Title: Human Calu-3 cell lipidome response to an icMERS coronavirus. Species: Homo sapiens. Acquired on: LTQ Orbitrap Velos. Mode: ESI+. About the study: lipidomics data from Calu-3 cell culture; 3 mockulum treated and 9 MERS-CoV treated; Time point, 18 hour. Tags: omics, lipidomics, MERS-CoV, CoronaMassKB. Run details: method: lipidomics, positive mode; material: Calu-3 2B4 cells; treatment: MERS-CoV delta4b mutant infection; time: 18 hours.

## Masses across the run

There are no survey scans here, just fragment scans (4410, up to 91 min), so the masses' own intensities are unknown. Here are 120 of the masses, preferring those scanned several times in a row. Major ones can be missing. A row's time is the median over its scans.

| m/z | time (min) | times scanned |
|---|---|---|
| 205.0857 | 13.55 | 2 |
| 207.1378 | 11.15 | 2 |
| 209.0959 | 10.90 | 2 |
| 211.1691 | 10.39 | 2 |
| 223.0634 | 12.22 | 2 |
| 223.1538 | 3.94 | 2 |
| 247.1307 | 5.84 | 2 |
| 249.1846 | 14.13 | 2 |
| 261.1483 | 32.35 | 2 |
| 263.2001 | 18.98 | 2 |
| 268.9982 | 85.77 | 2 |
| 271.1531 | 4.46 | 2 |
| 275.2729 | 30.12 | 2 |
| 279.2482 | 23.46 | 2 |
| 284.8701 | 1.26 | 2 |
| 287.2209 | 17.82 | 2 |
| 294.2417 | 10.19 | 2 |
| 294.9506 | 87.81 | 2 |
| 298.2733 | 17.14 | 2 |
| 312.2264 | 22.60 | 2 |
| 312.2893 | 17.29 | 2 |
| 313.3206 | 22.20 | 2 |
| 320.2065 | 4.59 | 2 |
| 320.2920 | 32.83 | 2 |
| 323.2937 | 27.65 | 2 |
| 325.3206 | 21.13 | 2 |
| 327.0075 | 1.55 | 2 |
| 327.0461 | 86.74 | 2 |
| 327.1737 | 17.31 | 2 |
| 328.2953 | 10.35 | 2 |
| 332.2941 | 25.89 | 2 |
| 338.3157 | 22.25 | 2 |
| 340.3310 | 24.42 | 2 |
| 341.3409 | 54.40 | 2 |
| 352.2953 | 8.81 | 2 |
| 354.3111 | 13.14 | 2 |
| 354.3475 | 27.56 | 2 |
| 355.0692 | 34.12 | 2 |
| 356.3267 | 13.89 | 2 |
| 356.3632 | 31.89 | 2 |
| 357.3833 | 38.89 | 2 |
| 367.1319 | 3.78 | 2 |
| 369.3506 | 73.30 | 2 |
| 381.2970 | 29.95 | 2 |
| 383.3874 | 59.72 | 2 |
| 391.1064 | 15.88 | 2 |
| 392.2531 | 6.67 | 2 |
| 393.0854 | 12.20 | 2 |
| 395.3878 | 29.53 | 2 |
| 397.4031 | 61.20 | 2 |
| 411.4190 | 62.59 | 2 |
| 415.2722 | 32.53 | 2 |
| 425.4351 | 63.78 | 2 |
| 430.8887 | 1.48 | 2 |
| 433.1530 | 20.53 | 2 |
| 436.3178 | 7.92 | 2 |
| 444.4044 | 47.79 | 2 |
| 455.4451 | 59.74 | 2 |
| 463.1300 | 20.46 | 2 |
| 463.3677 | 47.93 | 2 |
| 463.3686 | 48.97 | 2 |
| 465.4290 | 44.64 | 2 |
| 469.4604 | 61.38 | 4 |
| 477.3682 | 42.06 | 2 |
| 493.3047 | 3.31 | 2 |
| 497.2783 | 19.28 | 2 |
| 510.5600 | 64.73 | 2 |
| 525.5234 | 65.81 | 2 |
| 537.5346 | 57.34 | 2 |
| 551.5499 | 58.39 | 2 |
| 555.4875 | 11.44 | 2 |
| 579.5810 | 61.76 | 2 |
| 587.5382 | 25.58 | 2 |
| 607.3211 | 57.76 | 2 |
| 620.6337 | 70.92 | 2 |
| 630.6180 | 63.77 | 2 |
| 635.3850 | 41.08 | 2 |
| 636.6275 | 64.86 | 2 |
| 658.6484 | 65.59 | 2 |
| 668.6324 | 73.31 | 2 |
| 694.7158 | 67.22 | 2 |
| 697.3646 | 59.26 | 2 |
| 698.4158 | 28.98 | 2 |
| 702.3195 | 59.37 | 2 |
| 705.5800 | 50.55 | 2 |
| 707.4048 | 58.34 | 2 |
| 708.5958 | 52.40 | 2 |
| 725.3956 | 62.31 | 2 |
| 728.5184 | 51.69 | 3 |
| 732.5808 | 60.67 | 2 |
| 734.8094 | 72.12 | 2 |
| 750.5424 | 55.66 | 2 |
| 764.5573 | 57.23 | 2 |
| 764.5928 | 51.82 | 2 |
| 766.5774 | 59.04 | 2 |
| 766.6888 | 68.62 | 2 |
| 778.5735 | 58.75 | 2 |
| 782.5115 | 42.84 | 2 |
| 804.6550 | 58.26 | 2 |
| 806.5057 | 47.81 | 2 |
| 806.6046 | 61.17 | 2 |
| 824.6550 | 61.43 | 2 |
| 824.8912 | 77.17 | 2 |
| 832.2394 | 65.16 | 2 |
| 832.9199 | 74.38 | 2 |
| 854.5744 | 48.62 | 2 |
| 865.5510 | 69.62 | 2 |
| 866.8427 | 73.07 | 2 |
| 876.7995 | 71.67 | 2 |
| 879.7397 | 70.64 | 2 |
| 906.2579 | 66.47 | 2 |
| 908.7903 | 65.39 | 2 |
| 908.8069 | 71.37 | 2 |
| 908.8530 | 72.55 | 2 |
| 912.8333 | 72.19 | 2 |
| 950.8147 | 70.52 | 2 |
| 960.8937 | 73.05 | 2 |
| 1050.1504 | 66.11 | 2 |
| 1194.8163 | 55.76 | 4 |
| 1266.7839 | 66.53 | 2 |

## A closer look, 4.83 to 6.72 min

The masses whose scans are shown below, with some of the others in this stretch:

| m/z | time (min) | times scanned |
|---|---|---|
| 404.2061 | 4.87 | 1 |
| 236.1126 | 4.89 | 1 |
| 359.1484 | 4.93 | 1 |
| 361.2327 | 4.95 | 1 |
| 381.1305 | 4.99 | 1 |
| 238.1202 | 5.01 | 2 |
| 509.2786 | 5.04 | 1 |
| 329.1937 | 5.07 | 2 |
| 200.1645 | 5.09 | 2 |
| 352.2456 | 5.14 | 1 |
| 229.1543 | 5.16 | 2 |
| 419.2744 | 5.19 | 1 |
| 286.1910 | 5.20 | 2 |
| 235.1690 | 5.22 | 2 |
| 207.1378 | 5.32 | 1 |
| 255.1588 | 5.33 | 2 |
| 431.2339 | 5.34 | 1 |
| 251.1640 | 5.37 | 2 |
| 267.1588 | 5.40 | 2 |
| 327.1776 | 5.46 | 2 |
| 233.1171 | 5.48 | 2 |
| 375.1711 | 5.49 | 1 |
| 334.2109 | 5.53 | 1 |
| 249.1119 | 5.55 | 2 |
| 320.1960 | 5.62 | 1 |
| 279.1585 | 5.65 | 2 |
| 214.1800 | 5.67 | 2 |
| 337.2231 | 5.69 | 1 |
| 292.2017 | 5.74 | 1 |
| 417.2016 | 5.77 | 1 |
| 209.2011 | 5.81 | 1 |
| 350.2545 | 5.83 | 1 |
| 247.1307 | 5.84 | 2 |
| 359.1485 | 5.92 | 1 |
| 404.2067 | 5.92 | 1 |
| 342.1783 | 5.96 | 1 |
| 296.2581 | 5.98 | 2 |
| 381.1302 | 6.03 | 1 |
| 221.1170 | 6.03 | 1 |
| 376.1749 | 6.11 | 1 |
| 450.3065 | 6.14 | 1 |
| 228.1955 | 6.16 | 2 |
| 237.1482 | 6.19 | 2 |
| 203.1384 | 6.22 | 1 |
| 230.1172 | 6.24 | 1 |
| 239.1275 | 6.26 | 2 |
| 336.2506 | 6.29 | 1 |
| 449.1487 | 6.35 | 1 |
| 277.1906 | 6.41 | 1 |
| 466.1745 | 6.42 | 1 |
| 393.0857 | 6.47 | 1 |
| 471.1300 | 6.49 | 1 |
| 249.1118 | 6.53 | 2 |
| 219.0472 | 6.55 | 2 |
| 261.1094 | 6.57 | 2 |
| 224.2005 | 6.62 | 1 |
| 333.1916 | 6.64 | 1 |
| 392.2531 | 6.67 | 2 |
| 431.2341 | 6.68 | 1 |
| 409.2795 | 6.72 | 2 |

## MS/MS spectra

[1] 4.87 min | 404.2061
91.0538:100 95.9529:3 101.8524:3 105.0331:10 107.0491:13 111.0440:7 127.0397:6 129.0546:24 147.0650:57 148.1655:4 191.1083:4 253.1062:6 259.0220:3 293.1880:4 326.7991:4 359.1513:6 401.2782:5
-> Composition C22H30NO6+; not identified further. Confidence 0.94.
Peak formulas, by exact mass: 91.0538 = C7H7+ | 105.0331 = C7H5O+ | 107.0491 = C7H7O+ | 111.0440 = C6H7O2+ | 127.0397 = C6H7O3+ | 129.0546 = C6H9O3+ | 147.0650 = C6H11O4+ | 253.1062 = C13H17O5+ loss of C9H13NO

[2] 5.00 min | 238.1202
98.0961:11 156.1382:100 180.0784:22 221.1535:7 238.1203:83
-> Ranked ion formulas (unconfirmed): C9H21NO4P+, score 0.17. Small ions: 156.1382 C9H18NO+, 98.0961 C6H12N+.

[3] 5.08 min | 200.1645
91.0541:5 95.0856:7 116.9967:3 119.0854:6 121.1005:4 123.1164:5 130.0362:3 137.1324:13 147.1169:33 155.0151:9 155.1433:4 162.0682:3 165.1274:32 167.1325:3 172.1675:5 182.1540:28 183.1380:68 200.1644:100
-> Composition C11H22NO2+; not identified further. Confidence 0.97.
Peak formulas, by exact mass: 91.0541 = C7H7+ | 95.0856 = C7H11+ loss of C4H11NO2 | 119.0854 = C9H11+ | 121.1005 = C9H13+ | 123.1164 = C9H15+ loss of C2H7NO2 | 137.1324 = C10H17+ loss of CH5NO2 | 147.1169 = C11H15+ loss of 2 H2O + NH3 | 155.1433 = C10H19O+ loss of CH3NO | 165.1274 = C11H17O+ loss of H2O + NH3 | 182.1540 = C11H20NO+ loss of H2O | 183.1380 = C11H19O2+ loss of NH3 | 200.1644 = precursor

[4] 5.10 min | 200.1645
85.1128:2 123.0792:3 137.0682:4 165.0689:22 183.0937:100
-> Composition C11H22NO2+; not identified further. This scan alone may not settle the call. Much of the strong signal is not assigned to this ion.

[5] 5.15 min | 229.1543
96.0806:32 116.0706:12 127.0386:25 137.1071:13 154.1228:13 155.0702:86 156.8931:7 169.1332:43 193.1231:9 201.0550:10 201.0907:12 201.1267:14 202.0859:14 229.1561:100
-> Composition C11H21N2O3+; not identified further. This scan alone may not settle the call. Confidence 0.91.
Peak formulas, by exact mass: 96.0806 = C6H10N+ loss of C5H11NO3 | 116.0706 = C5H10NO2+ loss of C6H11NO | 127.0386 = C6H7O3+ loss of C5H14N2 | 137.1071 = C8H13N2+ loss of C3H8O3 | 154.1228 = C9H16NO+ loss of C2H5NO2 | 155.0702 = C8H11O3+ loss of C3H10N2 | 169.1332 = C9H17N2O+ loss of C2H4O2 | 229.1561 = precursor

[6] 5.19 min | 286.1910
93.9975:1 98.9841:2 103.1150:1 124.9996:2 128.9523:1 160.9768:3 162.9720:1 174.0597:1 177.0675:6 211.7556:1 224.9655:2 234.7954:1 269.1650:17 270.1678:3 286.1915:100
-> Ion formula probably C17H24N3O+. Confidence 0.65.
Peak formulas, by exact mass: 269.1650 = C17H21N2O+ loss of NH3 | 286.1915 = precursor

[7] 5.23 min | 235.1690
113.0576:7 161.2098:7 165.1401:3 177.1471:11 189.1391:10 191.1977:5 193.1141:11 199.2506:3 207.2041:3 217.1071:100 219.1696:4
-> Ion formula probably C15H23O2+. This scan alone may not settle the call. Much of the strong signal is not assigned to this ion.

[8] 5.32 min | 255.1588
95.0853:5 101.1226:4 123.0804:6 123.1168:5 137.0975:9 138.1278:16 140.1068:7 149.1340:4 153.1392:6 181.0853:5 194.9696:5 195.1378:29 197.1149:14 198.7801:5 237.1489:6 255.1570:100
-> Precursor loses H2O to 237.1489, C2H4O2 to 195.1378, C5H8O4 to 123.1168. Small ions: 153.1392 C9H17N2+, 138.1278 C9H16N+, 123.1168 C9H15+, 123.0804 C8H11O+, 95.0853 C7H11+.

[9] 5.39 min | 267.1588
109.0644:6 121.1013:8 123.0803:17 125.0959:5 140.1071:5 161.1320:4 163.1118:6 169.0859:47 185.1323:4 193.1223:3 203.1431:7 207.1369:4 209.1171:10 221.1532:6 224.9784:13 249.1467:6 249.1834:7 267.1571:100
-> Precursor loses CH2O2 to 221.1532, CH2O2 + H2O to 203.1431, C6H10O4 to 121.1013. Small ions: 163.1118 C11H15O+, 161.1320 C12H17+, 125.0959 C8H13O+, 123.0803 C8H11O+, 121.1013 C9H13+, 109.0644 C7H9O+.

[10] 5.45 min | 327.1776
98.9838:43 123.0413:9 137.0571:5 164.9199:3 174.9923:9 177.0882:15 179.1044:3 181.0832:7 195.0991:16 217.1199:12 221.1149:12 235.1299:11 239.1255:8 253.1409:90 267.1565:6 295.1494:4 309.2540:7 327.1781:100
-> Ranked ion formulas (unconfirmed): C15H28NaO6+, score 0.09.

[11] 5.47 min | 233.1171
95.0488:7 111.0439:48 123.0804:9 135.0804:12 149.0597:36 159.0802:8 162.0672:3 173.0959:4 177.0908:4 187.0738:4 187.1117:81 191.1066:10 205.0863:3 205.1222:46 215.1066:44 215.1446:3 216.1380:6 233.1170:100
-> Ion C14H17O3+, likely [M+H]+ of C14H16O3; structure open. Confidence 0.70.
Peak formulas, by exact mass: 95.0488 = C6H7O+ loss of C8H10O2 | 111.0439 = C6H7O2+ loss of C8H10O | 123.0804 = C8H11O+ loss of C6H6O2 | 135.0804 = C9H11O+ loss of C5H6O2 | 149.0597 = C9H9O2+ loss of C5H8O | 159.0802 = C11H11O+ loss of C3H6O2 | 173.0959 = C12H13O+ loss of C2H4O2 | 177.0908 = C11H13O2+ loss of C3H4O | 187.1117 = C13H15O+ loss of CH2O2 | 191.1066 = C12H15O2+ loss of C2H2O | 205.1222 = C13H17O2+ loss of CO | 215.1066 = C14H15O2+ loss of H2O | 233.1170 = precursor

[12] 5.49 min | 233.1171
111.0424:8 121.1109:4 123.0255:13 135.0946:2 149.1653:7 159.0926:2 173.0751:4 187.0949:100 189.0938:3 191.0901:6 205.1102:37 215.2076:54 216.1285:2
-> Composition C14H17O3+; not identified further. This scan alone may not settle the call. Much of the strong signal is not assigned to this ion.

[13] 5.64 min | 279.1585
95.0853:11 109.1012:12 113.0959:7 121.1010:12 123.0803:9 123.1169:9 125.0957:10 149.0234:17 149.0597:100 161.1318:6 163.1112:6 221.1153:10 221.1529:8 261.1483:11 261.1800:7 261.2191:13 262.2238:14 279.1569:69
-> Ion C16H23O4+, likely [M+H]+ of C16H22O4; structure open. Confidence 0.88.
Peak formulas, by exact mass: 95.0853 = C7H11+ loss of C9H12O4 | 109.1012 = C8H13+ loss of C8H10O4 | 113.0959 = C7H13O+ loss of C9H10O3 | 121.1010 = C9H13+ loss of C7H10O4 | 123.0803 = C8H11O+ loss of C8H12O3 | 123.1169 = C9H15+ loss of C7H8O4 | 125.0957 = C8H13O+ loss of C8H10O3 | 149.0234 = C8H5O3+ loss of C8H18O | 149.0597 = C9H9O2+ loss of C7H14O2 | 161.1318 = C12H17+ loss of C4H6O4 | 163.1112 = C11H15O+ loss of C5H8O3 | 221.1529 = C14H21O2+ loss of C2H2O2 | 261.1483 = C16H21O3+ loss of H2O | 279.1569 = precursor

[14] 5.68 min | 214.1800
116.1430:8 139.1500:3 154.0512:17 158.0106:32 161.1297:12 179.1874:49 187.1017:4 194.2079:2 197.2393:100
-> Ion formula probably C12H24NO2+. Much of the strong signal is not assigned to this ion.

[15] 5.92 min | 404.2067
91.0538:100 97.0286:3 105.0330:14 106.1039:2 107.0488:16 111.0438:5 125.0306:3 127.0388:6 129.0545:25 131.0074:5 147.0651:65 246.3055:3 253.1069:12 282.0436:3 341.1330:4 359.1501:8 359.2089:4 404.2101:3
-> Composition C22H30NO6+; not identified further. Confidence 0.94.
Peak formulas, by exact mass: 91.0538 = C7H7+ | 105.0330 = C7H5O+ | 107.0488 = C7H7O+ | 111.0438 = C6H7O2+ | 127.0388 = C6H7O3+ | 129.0545 = C6H9O3+ | 147.0651 = C6H11O4+ | 253.1069 = C13H17O5+ loss of C9H13NO | 359.1501 = C20H23O6+ loss of C2H7N | 404.2101 = precursor

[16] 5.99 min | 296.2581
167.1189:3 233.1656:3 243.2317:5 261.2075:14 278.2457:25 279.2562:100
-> Composition C18H34NO2+; not identified further. Confidence 0.97.
Peak formulas, by exact mass: 243.2317 = C15H31O2+ loss of C3H3N

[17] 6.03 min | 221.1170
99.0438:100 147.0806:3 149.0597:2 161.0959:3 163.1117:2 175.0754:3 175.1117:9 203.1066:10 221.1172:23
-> Composition C13H17O3+; not identified further. Confidence 1.00.
Peak formulas, by exact mass: 99.0438 = C5H7O2+ loss of C8H10O | 175.1117 = C12H15O+ loss of CH2O2 | 203.1066 = C13H15O2+ loss of H2O | 221.1172 = precursor

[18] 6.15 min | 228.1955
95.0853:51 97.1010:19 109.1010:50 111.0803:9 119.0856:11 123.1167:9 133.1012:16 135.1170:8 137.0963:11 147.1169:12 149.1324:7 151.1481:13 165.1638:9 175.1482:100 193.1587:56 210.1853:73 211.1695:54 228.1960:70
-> Composition C13H26NO2+; not identified further. Confidence 1.00. Likely class: Fatty Acyls.
Peak formulas, by exact mass: 95.0853 = C7H11+ loss of C6H15NO2 | 97.1010 = C7H13+ loss of C6H13NO2 | 109.1010 = C8H13+ loss of C5H13NO2 | 111.0803 = C7H11O+ loss of C6H15NO | 119.0856 = C9H11+ | 123.1167 = C9H15+ loss of C4H11NO2 | 133.1012 = C10H13+ | 135.1170 = C10H15+ | 147.1169 = C11H15+ | 149.1324 = C11H17+ | 151.1481 = C11H19+ loss of C2H7NO2 | 165.1638 = C12H21+ loss of CH5NO2 | 175.1482 = C13H19+ loss of 2 H2O + NH3 | 193.1587 = C13H21O+ loss of H2O + NH3 | 210.1853 = C13H24NO+ loss of H2O | 211.1695 = C13H23O2+ loss of NH3 | 228.1960 = precursor

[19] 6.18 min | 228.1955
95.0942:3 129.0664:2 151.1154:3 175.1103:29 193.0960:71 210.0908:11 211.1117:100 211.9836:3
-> Ion formula probably C13H26NO2+. This scan alone may not settle the call. Much of the strong signal is not assigned to this ion.

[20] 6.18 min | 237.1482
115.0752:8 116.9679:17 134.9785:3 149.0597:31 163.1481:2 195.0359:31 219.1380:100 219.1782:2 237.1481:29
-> Ion C14H21O3+, likely [M+H]+ of C14H20O3; structure open. Confidence 1.00. Likely class: Organooxygen compounds.
Peak formulas, by exact mass: 115.0752 = C6H11O2+ loss of C8H10O | 149.0597 = C9H9O2+ loss of C5H12O | 219.1380 = C14H19O2+ loss of H2O | 237.1481 = precursor

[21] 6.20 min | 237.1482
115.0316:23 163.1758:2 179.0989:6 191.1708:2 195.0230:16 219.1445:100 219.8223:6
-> Composition C14H21O3+; not identified further. This scan alone may not settle the call. Much of the strong signal is not assigned to this ion.

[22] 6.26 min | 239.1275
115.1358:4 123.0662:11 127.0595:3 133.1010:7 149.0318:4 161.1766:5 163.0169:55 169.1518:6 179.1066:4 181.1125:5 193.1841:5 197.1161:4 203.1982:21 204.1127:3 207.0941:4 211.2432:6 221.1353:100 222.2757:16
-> Ion formula probably C13H19O4+. This scan alone may not settle the call. Much of the strong signal is not assigned to this ion.

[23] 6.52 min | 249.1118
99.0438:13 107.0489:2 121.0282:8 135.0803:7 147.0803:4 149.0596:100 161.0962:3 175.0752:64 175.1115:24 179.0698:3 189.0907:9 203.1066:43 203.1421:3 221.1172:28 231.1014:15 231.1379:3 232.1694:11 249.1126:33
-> Composition C14H17O4+; not identified further. Confidence 1.00.
Peak formulas, by exact mass: 99.0438 = C5H7O2+ loss of C9H10O2 | 121.0282 = C7H5O2+ loss of C7H12O2 | 135.0803 = C9H11O+ loss of C5H6O3 | 149.0596 = C9H9O2+ loss of C5H8O2 | 175.0752 = C11H11O2+ loss of C3H6O2 | 175.1115 = C12H15O+ loss of C2H2O3 | 189.0907 = C12H13O2+ loss of C2H4O2 | 203.1066 = C13H15O2+ loss of CH2O2 | 221.1172 = C13H17O3+ loss of CO | 231.1014 = C14H15O3+ loss of H2O | 249.1126 = precursor

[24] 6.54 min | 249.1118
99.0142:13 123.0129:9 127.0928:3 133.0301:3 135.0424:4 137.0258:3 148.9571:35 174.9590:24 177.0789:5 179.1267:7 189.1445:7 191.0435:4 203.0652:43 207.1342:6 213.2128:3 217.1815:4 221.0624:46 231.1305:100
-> Composition C14H17O4+; not identified further. This scan alone may not settle the call. Much of the strong signal is not assigned to this ion.

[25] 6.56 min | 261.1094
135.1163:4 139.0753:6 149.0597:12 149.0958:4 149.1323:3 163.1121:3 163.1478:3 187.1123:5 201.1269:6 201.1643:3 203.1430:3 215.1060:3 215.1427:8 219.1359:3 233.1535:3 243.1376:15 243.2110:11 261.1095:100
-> Ion formula probably C13H18NaO4+. This ion alone may not settle the call.

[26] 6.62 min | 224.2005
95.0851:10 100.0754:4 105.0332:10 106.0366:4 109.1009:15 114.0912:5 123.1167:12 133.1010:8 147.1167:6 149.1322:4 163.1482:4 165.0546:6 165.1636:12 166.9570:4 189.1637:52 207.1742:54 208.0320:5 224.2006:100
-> A weak lead: FA 14:2 amide, C14H25NO, [M+H]+. Confidence 0.74.
Peak formulas, by exact mass: 95.0851 = C7H11+ loss of C7H15NO | 100.0754 = C5H10NO+ loss of C9H16 | 109.1009 = C8H13+ loss of C6H13NO | 114.0912 = C6H12NO+ loss of C8H14 | 123.1167 = C9H15+ loss of C5H11NO | 147.1167 = C11H15+ | 149.1322 = C11H17+ loss of C3H9NO | 163.1482 = C12H19+ loss of C2H7NO | 165.1636 = C12H21+ loss of C2H5NO | 189.1637 = C14H21+ loss of H2O + NH3 | 207.1742 = C14H23O+ loss of NH3 | 224.2006 = precursor

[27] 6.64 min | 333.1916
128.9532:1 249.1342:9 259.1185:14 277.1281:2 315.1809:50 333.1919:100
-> Ion C17H25N4O3+, likely [M+H]+ of C17H24N4O3; structure open. Confidence 0.99.
Peak formulas, by exact mass: 249.1342 = C12H17N4O2+ loss of C5H8O | 259.1185 = C13H15N4O2+ loss of C4H10O | 315.1809 = C17H23N4O2+ loss of H2O | 333.1919 = precursor
Candidates for C17H24N4O3 [M+H]+, with the chance of each: 0.13 CN(C)c1cc2c(cc1NC(=O)C(C)(C)C)n(C)c(=O)c(=O)n2C | 0.07 CC(C)c1cnc2c(c1NC(=O)C(C)(C)C)c(=O)n(C)c(=O)n2C | 0.05 CCCc1cnc2c(c1NC(=O)C(C)(C)C)c(=O)n(C)c(=O)n2C | 0.75 not listed

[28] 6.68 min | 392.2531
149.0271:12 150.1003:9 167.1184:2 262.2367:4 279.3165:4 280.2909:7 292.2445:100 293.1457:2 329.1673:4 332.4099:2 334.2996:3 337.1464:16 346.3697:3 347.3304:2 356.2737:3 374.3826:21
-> Ion formula probably C21H34N3O4+. This scan alone may not settle the call. Much of the strong signal is not assigned to this ion.

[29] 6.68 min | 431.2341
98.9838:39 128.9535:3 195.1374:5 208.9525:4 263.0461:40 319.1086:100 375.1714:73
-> Ranked ion formulas (unconfirmed): C25H36O4P+, score 0.49. Precursor loses C4H8 to 375.1714.

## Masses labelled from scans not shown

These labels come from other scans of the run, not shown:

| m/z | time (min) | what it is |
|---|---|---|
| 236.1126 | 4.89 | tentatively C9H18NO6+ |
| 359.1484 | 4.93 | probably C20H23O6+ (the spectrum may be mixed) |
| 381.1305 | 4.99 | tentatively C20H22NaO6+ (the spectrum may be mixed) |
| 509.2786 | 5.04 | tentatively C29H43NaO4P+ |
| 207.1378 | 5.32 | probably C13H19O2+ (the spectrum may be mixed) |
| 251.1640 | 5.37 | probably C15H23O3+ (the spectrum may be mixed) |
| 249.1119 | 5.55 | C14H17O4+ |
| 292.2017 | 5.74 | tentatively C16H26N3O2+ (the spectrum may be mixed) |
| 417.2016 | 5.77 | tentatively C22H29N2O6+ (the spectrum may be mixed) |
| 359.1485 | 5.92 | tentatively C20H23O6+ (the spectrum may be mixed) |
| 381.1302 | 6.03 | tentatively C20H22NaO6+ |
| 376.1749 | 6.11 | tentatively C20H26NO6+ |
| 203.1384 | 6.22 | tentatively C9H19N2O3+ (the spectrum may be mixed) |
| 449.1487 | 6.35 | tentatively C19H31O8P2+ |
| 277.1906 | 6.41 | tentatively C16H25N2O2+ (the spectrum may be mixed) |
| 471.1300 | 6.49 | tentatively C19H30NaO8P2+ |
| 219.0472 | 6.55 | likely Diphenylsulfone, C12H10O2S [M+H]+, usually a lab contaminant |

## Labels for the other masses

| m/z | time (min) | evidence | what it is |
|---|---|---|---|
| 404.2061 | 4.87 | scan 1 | C22H30NO6+ |
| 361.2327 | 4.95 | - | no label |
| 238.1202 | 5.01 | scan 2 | no label |
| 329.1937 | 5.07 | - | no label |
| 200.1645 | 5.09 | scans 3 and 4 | C11H22NO2+ |
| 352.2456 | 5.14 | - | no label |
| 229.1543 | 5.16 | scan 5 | probably C11H21N2O3+ |
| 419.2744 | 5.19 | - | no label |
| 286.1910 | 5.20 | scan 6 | tentatively C17H24N3O+ |
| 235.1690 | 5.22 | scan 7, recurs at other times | tentatively C15H23O2+ (the spectrum may be mixed) (perhaps background, or a peak's tail) |
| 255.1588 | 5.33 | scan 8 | no label |
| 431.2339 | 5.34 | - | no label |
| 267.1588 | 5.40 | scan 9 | no label |
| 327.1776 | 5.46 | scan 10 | no label |
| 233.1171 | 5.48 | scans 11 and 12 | probably C14H16O3 [M+H]+ |
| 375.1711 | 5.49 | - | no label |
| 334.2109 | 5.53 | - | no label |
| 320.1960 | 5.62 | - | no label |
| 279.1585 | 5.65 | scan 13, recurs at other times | probably C16H22O4 [M+H]+ (perhaps background, or a peak's tail) |
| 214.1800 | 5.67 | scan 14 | tentatively C12H24NO2+ (the spectrum may be mixed) |
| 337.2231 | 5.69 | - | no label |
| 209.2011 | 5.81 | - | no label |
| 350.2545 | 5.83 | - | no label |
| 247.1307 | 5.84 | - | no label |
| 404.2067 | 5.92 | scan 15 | C22H30NO6+ |
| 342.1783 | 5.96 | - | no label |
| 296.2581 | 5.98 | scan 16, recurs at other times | C18H34NO2+ (perhaps background, or a peak's tail) |
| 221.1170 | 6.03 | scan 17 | C13H17O3+ |
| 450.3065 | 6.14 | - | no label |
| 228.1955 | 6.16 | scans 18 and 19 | C13H26NO2+ |
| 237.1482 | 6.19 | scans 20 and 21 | probably C14H20O3 [M+H]+ |
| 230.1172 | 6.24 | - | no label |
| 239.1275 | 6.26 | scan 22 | tentatively C13H19O4+ (the spectrum may be mixed) |
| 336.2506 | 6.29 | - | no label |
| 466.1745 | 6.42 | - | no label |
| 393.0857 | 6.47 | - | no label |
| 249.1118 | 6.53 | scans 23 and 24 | C14H17O4+ |
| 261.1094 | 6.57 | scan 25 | tentatively C13H18NaO4+ |
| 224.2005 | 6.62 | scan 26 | tentatively FA 14:2 amide, C14H25NO [M+H]+ |
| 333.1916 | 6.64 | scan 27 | probably C17H24N4O3 [M+H]+ |
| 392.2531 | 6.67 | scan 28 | tentatively C21H34N3O4+ (the spectrum may be mixed) |
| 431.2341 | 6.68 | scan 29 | no label |
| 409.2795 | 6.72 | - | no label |